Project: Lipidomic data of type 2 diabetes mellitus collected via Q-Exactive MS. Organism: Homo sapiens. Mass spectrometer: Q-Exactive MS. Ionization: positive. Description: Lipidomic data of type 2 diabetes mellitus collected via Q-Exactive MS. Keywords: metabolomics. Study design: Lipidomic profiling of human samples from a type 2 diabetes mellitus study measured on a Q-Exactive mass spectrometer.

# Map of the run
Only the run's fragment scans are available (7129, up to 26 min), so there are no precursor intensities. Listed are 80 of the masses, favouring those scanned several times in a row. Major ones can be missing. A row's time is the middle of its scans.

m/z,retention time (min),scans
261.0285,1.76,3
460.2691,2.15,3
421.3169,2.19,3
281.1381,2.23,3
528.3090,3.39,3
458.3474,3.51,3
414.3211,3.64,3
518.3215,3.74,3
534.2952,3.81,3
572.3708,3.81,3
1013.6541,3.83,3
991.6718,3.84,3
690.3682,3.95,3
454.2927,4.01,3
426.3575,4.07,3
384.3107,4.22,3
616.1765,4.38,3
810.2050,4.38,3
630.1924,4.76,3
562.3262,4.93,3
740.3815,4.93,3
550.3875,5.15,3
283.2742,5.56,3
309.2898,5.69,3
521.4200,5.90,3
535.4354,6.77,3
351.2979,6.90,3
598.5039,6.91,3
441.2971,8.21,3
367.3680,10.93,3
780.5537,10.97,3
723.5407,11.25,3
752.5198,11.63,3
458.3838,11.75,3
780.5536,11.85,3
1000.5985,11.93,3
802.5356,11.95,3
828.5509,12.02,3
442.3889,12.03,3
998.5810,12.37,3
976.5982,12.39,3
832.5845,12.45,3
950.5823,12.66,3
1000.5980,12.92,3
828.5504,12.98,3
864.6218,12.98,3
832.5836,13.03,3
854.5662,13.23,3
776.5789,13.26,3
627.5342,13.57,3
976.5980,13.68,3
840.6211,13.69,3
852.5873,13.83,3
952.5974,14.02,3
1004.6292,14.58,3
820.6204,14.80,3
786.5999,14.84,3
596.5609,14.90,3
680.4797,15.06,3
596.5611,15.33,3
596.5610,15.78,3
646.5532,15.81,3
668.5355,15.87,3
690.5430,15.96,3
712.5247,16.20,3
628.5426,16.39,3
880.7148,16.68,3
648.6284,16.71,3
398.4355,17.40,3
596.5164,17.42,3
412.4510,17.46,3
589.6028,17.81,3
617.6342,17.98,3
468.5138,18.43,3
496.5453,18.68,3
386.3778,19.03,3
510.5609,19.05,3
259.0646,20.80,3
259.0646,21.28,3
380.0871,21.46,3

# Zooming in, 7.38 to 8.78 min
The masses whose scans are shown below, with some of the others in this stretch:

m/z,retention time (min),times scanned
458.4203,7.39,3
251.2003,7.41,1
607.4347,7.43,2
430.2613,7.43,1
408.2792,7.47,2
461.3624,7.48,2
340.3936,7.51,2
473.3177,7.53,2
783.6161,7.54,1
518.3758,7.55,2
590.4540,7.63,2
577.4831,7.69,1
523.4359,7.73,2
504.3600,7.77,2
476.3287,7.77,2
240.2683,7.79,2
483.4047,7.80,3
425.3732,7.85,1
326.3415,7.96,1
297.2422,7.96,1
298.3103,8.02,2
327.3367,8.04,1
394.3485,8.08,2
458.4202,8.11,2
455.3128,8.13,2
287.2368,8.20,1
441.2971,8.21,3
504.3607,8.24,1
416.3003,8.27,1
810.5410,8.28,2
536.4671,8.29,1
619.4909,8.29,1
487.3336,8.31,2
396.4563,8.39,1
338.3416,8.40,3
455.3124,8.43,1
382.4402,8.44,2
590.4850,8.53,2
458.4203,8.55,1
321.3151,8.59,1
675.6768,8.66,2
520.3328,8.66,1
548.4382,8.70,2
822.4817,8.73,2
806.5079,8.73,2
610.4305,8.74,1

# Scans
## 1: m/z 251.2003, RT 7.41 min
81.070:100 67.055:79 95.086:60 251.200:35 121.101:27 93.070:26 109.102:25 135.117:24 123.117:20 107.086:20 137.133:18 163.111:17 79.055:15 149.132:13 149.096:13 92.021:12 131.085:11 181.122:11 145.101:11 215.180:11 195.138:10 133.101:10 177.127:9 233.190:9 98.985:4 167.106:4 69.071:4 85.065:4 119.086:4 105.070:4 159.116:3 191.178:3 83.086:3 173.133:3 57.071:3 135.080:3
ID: Composition C16H27O2+; not identified further. Class: Fatty Acyls.
Peak formulas, by exact mass:
67.055 C5H7+
69.071 C5H9+
79.055 C6H7+
81.070 C6H9+
85.065 C5H9O+
93.070 C7H9+
95.086 C7H11+
107.086 C8H11+
109.102 C8H13+
119.086 C9H11+
121.101 C9H13+
123.117 C9H15+
131.085 C10H11+
133.101 C10H13+
135.117 C10H15+
137.133 C10H17+
149.096 C10H13O+
149.132 C11H17+
163.111 C11H15O+
177.127 C12H17O+
181.122 C11H17O2+
195.138 C12H19O2+
215.180 C16H23+
233.190 C16H25O+
251.200 C16H27O2+ (precursor)

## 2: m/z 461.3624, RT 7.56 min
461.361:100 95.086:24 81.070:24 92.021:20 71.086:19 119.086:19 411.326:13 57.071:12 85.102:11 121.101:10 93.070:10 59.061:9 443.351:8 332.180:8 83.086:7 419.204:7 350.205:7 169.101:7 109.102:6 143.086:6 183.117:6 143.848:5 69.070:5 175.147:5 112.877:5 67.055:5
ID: Composition C29H49O4+; not identified further.
Peak formulas, by exact mass:
57.071 C4H9+
67.055 C5H7+
69.070 C5H9+
71.086 C5H11+
81.070 C6H9+
83.086 C6H11+
85.102 C6H13+
93.070 C7H9+
95.086 C7H11+
109.102 C8H13+
119.086 C9H11+
121.101 C9H13+
143.086 C11H11+
169.101 C13H13+
183.117 C14H15+
411.326 C28H43O2+
461.361 C29H49O4+ (precursor)

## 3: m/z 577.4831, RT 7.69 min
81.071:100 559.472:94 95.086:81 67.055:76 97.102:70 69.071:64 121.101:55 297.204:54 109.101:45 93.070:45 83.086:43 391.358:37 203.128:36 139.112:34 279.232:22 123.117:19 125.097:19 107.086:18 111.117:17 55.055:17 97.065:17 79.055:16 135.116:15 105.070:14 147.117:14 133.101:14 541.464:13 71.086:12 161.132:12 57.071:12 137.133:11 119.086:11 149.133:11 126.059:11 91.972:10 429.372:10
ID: Composition C36H65O5+; not identified further.
Peak formulas, by exact mass:
55.055 C4H7+
57.071 C4H9+
67.055 C5H7+
69.071 C5H9+
71.086 C5H11+
79.055 C6H7+
81.071 C6H9+
83.086 C6H11+
93.070 C7H9+
95.086 C7H11+
97.065 C6H9O+
97.102 C7H13+
105.070 C8H9+
107.086 C8H11+
109.101 C8H13+
111.117 C8H15+
119.086 C9H11+
121.101 C9H13+
123.117 C9H15+
125.097 C8H13O+
133.101 C10H13+
135.116 C10H15+
137.133 C10H17+
139.112 C9H15O+
147.117 C11H15+
149.133 C11H17+
161.132 C12H17+
203.128 C10H19O4+
279.232 C18H31O2+
391.358 C26H47O2+
541.464 C36H61O3+
559.472 C36H63O4+

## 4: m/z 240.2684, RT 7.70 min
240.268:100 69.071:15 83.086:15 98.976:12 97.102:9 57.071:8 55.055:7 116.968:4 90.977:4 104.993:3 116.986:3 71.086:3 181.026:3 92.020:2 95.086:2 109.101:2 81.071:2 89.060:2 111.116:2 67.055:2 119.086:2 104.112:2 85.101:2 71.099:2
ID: Composition C16H34N+; not identified further.
Peak formulas, by exact mass:
55.055 C4H7+
57.071 C4H9+
67.055 C5H7+
69.071 C5H9+
71.086 C5H11+
81.071 C6H9+
83.086 C6H11+
85.101 C6H13+
95.086 C7H11+
97.102 C7H13+
109.101 C8H13+
111.116 C8H15+
240.268 C16H34N+ (precursor)

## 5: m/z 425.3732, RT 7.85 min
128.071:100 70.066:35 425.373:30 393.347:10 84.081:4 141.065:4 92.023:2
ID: Likely formula C25H48N2O3 ([M+H]+, ion C25H49N2O3+). Class: Carboxylic acids and derivatives.
Peak formulas, by exact mass:
70.066 C4H8N+
84.081 C5H10N+
128.071 C6H10NO2+
393.347 C24H45N2O2+
425.373 C25H49N2O3+ (precursor)
Possible structures for C25H48N2O3 [M+H]+ (probability):
16% CCCCCCCCCCCCCCCCCCNC(=O)C1CCCN1C(=O)OC (in silico)
84% something else

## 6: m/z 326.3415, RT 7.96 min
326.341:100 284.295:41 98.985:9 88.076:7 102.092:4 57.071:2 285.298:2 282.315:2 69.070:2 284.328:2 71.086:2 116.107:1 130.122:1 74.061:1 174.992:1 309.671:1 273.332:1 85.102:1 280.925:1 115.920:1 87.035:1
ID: Likely formula C21H43NO ([M+H]+, ion C21H44NO+). Class: Fatty Acyls.
Peak formulas, by exact mass:
57.071 C4H9+
69.070 C5H9+
88.076 C4H10NO+
102.092 C5H12NO+
284.295 C18H38NO+
326.341 C21H44NO+ (precursor)
Possible structures for C21H43NO [M+H]+ (probability):
44% N-propan-2-yloctadecanamide, CCCCCCCCCCCCCCCCCC(=O)NC(C)C
3% 16-methyl-N-propan-2-ylheptadecanamide, CC(C)CCCCCCCCCCCCCCC(=O)NC(C)C
53% something else

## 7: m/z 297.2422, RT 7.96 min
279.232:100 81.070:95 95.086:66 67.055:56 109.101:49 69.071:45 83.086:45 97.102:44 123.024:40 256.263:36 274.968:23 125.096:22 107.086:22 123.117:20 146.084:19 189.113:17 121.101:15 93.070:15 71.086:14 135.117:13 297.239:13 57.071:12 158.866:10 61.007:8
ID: Composition C18H33O3+; not identified further.
Peak formulas, by exact mass:
57.071 C4H9+
67.055 C5H7+
69.071 C5H9+
71.086 C5H11+
81.070 C6H9+
83.086 C6H11+
93.070 C7H9+
95.086 C7H11+
97.102 C7H13+
107.086 C8H11+
109.101 C8H13+
121.101 C9H13+
123.117 C9H15+
125.096 C8H13O+
135.117 C10H15+
279.232 C18H31O2+

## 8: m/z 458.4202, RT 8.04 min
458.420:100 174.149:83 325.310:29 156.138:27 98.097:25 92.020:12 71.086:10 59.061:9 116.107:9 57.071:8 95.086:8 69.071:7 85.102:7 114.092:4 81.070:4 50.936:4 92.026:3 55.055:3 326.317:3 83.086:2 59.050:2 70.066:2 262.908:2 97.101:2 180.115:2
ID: Composition C27H56NO4+; not identified further.
Peak formulas, by exact mass:
57.071 C4H9+
69.071 C5H9+
71.086 C5H11+
81.070 C6H9+
85.102 C6H13+
95.086 C7H11+
98.097 C6H12N+
114.092 C6H12NO+
116.107 C6H14NO+
156.138 C9H18NO+
174.149 C9H20NO2+
325.310 C21H41O2+
458.420 C27H56NO4+ (precursor)

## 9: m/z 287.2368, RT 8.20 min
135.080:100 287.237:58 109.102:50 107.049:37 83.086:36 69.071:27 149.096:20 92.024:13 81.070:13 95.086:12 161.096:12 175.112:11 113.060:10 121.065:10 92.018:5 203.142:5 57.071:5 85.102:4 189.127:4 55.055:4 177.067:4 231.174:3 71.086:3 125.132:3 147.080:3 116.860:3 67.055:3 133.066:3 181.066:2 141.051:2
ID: Composition C20H31O+; not identified further.
Peak formulas, by exact mass:
57.071 C4H9+
69.071 C5H9+
81.070 C6H9+
83.086 C6H11+
85.102 C6H13+
95.086 C7H11+
107.049 C7H7O+
109.102 C8H13+
121.065 C8H9O+
135.080 C9H11O+
149.096 C10H13O+
161.096 C11H13O+
175.112 C12H15O+
189.127 C13H17O+
287.237 C20H31O+ (precursor)

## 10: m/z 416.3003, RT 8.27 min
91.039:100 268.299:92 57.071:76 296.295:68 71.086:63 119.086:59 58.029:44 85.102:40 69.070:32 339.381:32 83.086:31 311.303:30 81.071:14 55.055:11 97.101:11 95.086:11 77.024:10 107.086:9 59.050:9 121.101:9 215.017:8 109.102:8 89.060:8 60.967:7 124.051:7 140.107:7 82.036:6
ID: Composition C22H42NO6+; not identified further.
Peak formulas, by exact mass:
55.055 C4H7+
57.071 C4H9+
58.029 C2H4NO+
59.050 C3H7O+
69.070 C5H9+
71.086 C5H11+
77.024 C2H5O3+
81.071 C6H9+
83.086 C6H11+
85.102 C6H13+
91.039 C3H7O3+
95.086 C7H11+
97.101 C7H13+
107.086 C8H11+
109.102 C8H13+
119.086 C9H11+
121.101 C9H13+
140.107 C8H14NO+

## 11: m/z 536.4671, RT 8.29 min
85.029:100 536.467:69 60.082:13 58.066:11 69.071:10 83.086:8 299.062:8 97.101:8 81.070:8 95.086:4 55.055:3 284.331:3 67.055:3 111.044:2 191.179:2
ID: Lipid CAR 26:2 (C33H61NO4, [M+H]+); chains and positions are not fixed.
Peak formulas, by exact mass:
58.066 C3H8N+
60.082 C3H10N+
69.071 C5H9+
81.070 C6H9+
83.086 C6H11+
85.029 C4H5O2+
97.101 C7H13+
536.467 C33H62NO4+ (precursor)

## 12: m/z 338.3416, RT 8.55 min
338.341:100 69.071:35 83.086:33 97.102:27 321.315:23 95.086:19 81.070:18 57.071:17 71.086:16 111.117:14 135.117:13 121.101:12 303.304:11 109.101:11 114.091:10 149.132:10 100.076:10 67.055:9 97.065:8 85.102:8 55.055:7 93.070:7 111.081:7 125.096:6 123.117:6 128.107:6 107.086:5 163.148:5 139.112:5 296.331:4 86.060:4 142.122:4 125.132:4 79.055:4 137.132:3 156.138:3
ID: Composition C22H44NO+; not identified further. May be an in-source fragment.
Peak formulas, by exact mass:
55.055 C4H7+
57.071 C4H9+
67.055 C5H7+
69.071 C5H9+
71.086 C5H11+
79.055 C6H7+
81.070 C6H9+
83.086 C6H11+
85.102 C6H13+
86.060 C4H8NO+
93.070 C7H9+
95.086 C7H11+
97.065 C6H9O+
97.102 C7H13+
100.076 C5H10NO+
107.086 C8H11+
109.101 C8H13+
111.081 C7H11O+
111.117 C8H15+
114.091 C6H12NO+
121.101 C9H13+
123.117 C9H15+
125.096 C8H13O+
125.132 C9H17+
128.107 C7H14NO+
135.117 C10H15+
137.132 C10H17+
139.112 C9H15O+
142.122 C8H16NO+
149.132 C11H17+
156.138 C9H18NO+
338.341 C22H44NO+ (precursor)

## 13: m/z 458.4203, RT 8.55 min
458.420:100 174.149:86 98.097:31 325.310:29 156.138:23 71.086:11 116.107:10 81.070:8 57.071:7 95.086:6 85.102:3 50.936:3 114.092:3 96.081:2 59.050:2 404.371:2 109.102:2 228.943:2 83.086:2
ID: Composition C27H56NO4+; not identified further. Class: Fatty Acyls.
Peak formulas, by exact mass:
57.071 C4H9+
71.086 C5H11+
81.070 C6H9+
95.086 C7H11+
98.097 C6H12N+
116.107 C6H14NO+
156.138 C9H18NO+
174.149 C9H20NO2+
458.420 C27H56NO4+ (precursor)

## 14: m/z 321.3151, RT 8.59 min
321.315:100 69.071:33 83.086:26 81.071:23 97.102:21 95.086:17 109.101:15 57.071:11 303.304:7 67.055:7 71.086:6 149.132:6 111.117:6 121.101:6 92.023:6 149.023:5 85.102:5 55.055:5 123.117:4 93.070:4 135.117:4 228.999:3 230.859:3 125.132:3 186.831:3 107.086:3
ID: Composition C22H41O+; not identified further. Class: Fatty Acyls. May be an in-source fragment.
Peak formulas, by exact mass:
55.055 C4H7+
57.071 C4H9+
67.055 C5H7+
69.071 C5H9+
71.086 C5H11+
81.071 C6H9+
83.086 C6H11+
85.102 C6H13+
93.070 C7H9+
95.086 C7H11+
97.102 C7H13+
107.086 C8H11+
109.101 C8H13+
111.117 C8H15+
121.101 C9H13+
123.117 C9H15+
125.132 C9H17+
135.117 C10H15+
149.132 C11H17+
321.315 C22H41O+ (precursor)

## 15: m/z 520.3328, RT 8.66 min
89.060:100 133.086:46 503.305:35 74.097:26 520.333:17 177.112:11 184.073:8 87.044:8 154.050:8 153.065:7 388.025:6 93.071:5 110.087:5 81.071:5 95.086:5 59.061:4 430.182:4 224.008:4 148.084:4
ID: Composition C22H50NO12+; not identified further.
Peak formulas, by exact mass:
81.071 C6H9+
87.044 C4H7O2+
89.060 C4H9O2+
93.071 C7H9+
95.086 C7H11+
133.086 C6H13O3+
154.050 C7H8NO3+
177.112 C8H17O4+
520.333 C22H50NO12+ (precursor)

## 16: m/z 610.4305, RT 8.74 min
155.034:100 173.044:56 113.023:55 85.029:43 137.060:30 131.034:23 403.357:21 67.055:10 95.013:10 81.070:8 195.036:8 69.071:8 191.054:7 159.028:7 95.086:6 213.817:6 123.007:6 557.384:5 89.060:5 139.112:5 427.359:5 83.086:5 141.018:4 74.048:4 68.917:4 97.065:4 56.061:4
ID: Likely formula C34H56O8 ([M+NH4]+, ion C34H60NO8+).
Peak formulas, by exact mass:
67.055 C5H7+
69.071 C5H9+
81.070 C6H9+
83.086 C6H11+
85.029 C4H5O2+
95.013 C5H3O2+
95.086 C7H11+
113.023 C5H5O3+
131.034 C5H7O4+
137.060 C8H9O2+
139.112 C9H15O+
155.034 C7H7O4+
159.028 C6H7O5+
173.044 C7H9O5+
403.357 C27H47O2+
427.359 C29H47O2+
557.384 C34H53O6+

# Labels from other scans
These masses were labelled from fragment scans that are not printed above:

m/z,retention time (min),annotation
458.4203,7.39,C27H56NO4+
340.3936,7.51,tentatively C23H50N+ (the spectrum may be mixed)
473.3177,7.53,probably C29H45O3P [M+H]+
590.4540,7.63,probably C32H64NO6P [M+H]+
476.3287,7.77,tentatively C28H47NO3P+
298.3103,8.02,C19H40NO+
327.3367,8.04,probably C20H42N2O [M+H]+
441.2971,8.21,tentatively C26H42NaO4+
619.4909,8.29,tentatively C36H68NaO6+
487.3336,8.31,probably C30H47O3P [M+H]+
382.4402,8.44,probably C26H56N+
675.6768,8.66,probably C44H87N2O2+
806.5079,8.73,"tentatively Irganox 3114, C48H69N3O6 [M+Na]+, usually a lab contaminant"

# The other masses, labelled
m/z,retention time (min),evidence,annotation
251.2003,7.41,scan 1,C16H27O2+
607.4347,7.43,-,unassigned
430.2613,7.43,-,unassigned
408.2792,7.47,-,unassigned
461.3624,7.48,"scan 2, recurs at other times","C29H49O4+ (perhaps background, or a peak's tail)"
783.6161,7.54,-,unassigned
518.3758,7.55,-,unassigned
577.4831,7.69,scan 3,C36H65O5+
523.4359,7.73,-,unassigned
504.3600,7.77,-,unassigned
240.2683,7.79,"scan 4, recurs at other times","C16H34N+ (perhaps background, or a peak's tail)"
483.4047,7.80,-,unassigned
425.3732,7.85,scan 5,probably C25H48N2O3 [M+H]+
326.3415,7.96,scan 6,probably C21H43NO [M+H]+
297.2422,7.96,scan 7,C18H33O3+
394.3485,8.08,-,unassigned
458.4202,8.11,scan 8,C27H56NO4+
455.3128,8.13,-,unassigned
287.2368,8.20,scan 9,C20H31O+
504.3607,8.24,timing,probably [M+NH4]+ of the molecule that gives 487.3336 (C30H47O3P)
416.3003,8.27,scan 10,C22H42NO6+
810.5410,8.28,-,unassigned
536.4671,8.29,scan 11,"CAR 26:2, C33H61NO4 [M+H]+"
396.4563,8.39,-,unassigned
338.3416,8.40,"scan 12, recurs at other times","C22H44NO+ (perhaps background, or a peak's tail)"
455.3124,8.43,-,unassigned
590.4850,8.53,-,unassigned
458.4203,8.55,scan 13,C27H56NO4+
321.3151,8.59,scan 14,C22H41O+
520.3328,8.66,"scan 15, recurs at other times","C22H50NO12+ (perhaps background, or a peak's tail)"
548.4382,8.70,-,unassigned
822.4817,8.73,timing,"probably [M+K]+ of the molecule that gives 806.5079 (tentatively Irganox 3114), usually a lab contaminant"
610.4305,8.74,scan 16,probably C34H56O8 [M+NH4]+

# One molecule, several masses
- At 8.31 min, 2 masses probably come from one molecule, C30H47O3P: 487.3336 [M+H]+ and 504.3607 [M+NH4]+.
- At 8.73 min, 2 masses probably come from one molecule, tentatively Irganox 3114 (C48H69N3O6), usually a lab contaminant: 806.5079 [M+Na]+ and 822.4817 [M+K]+.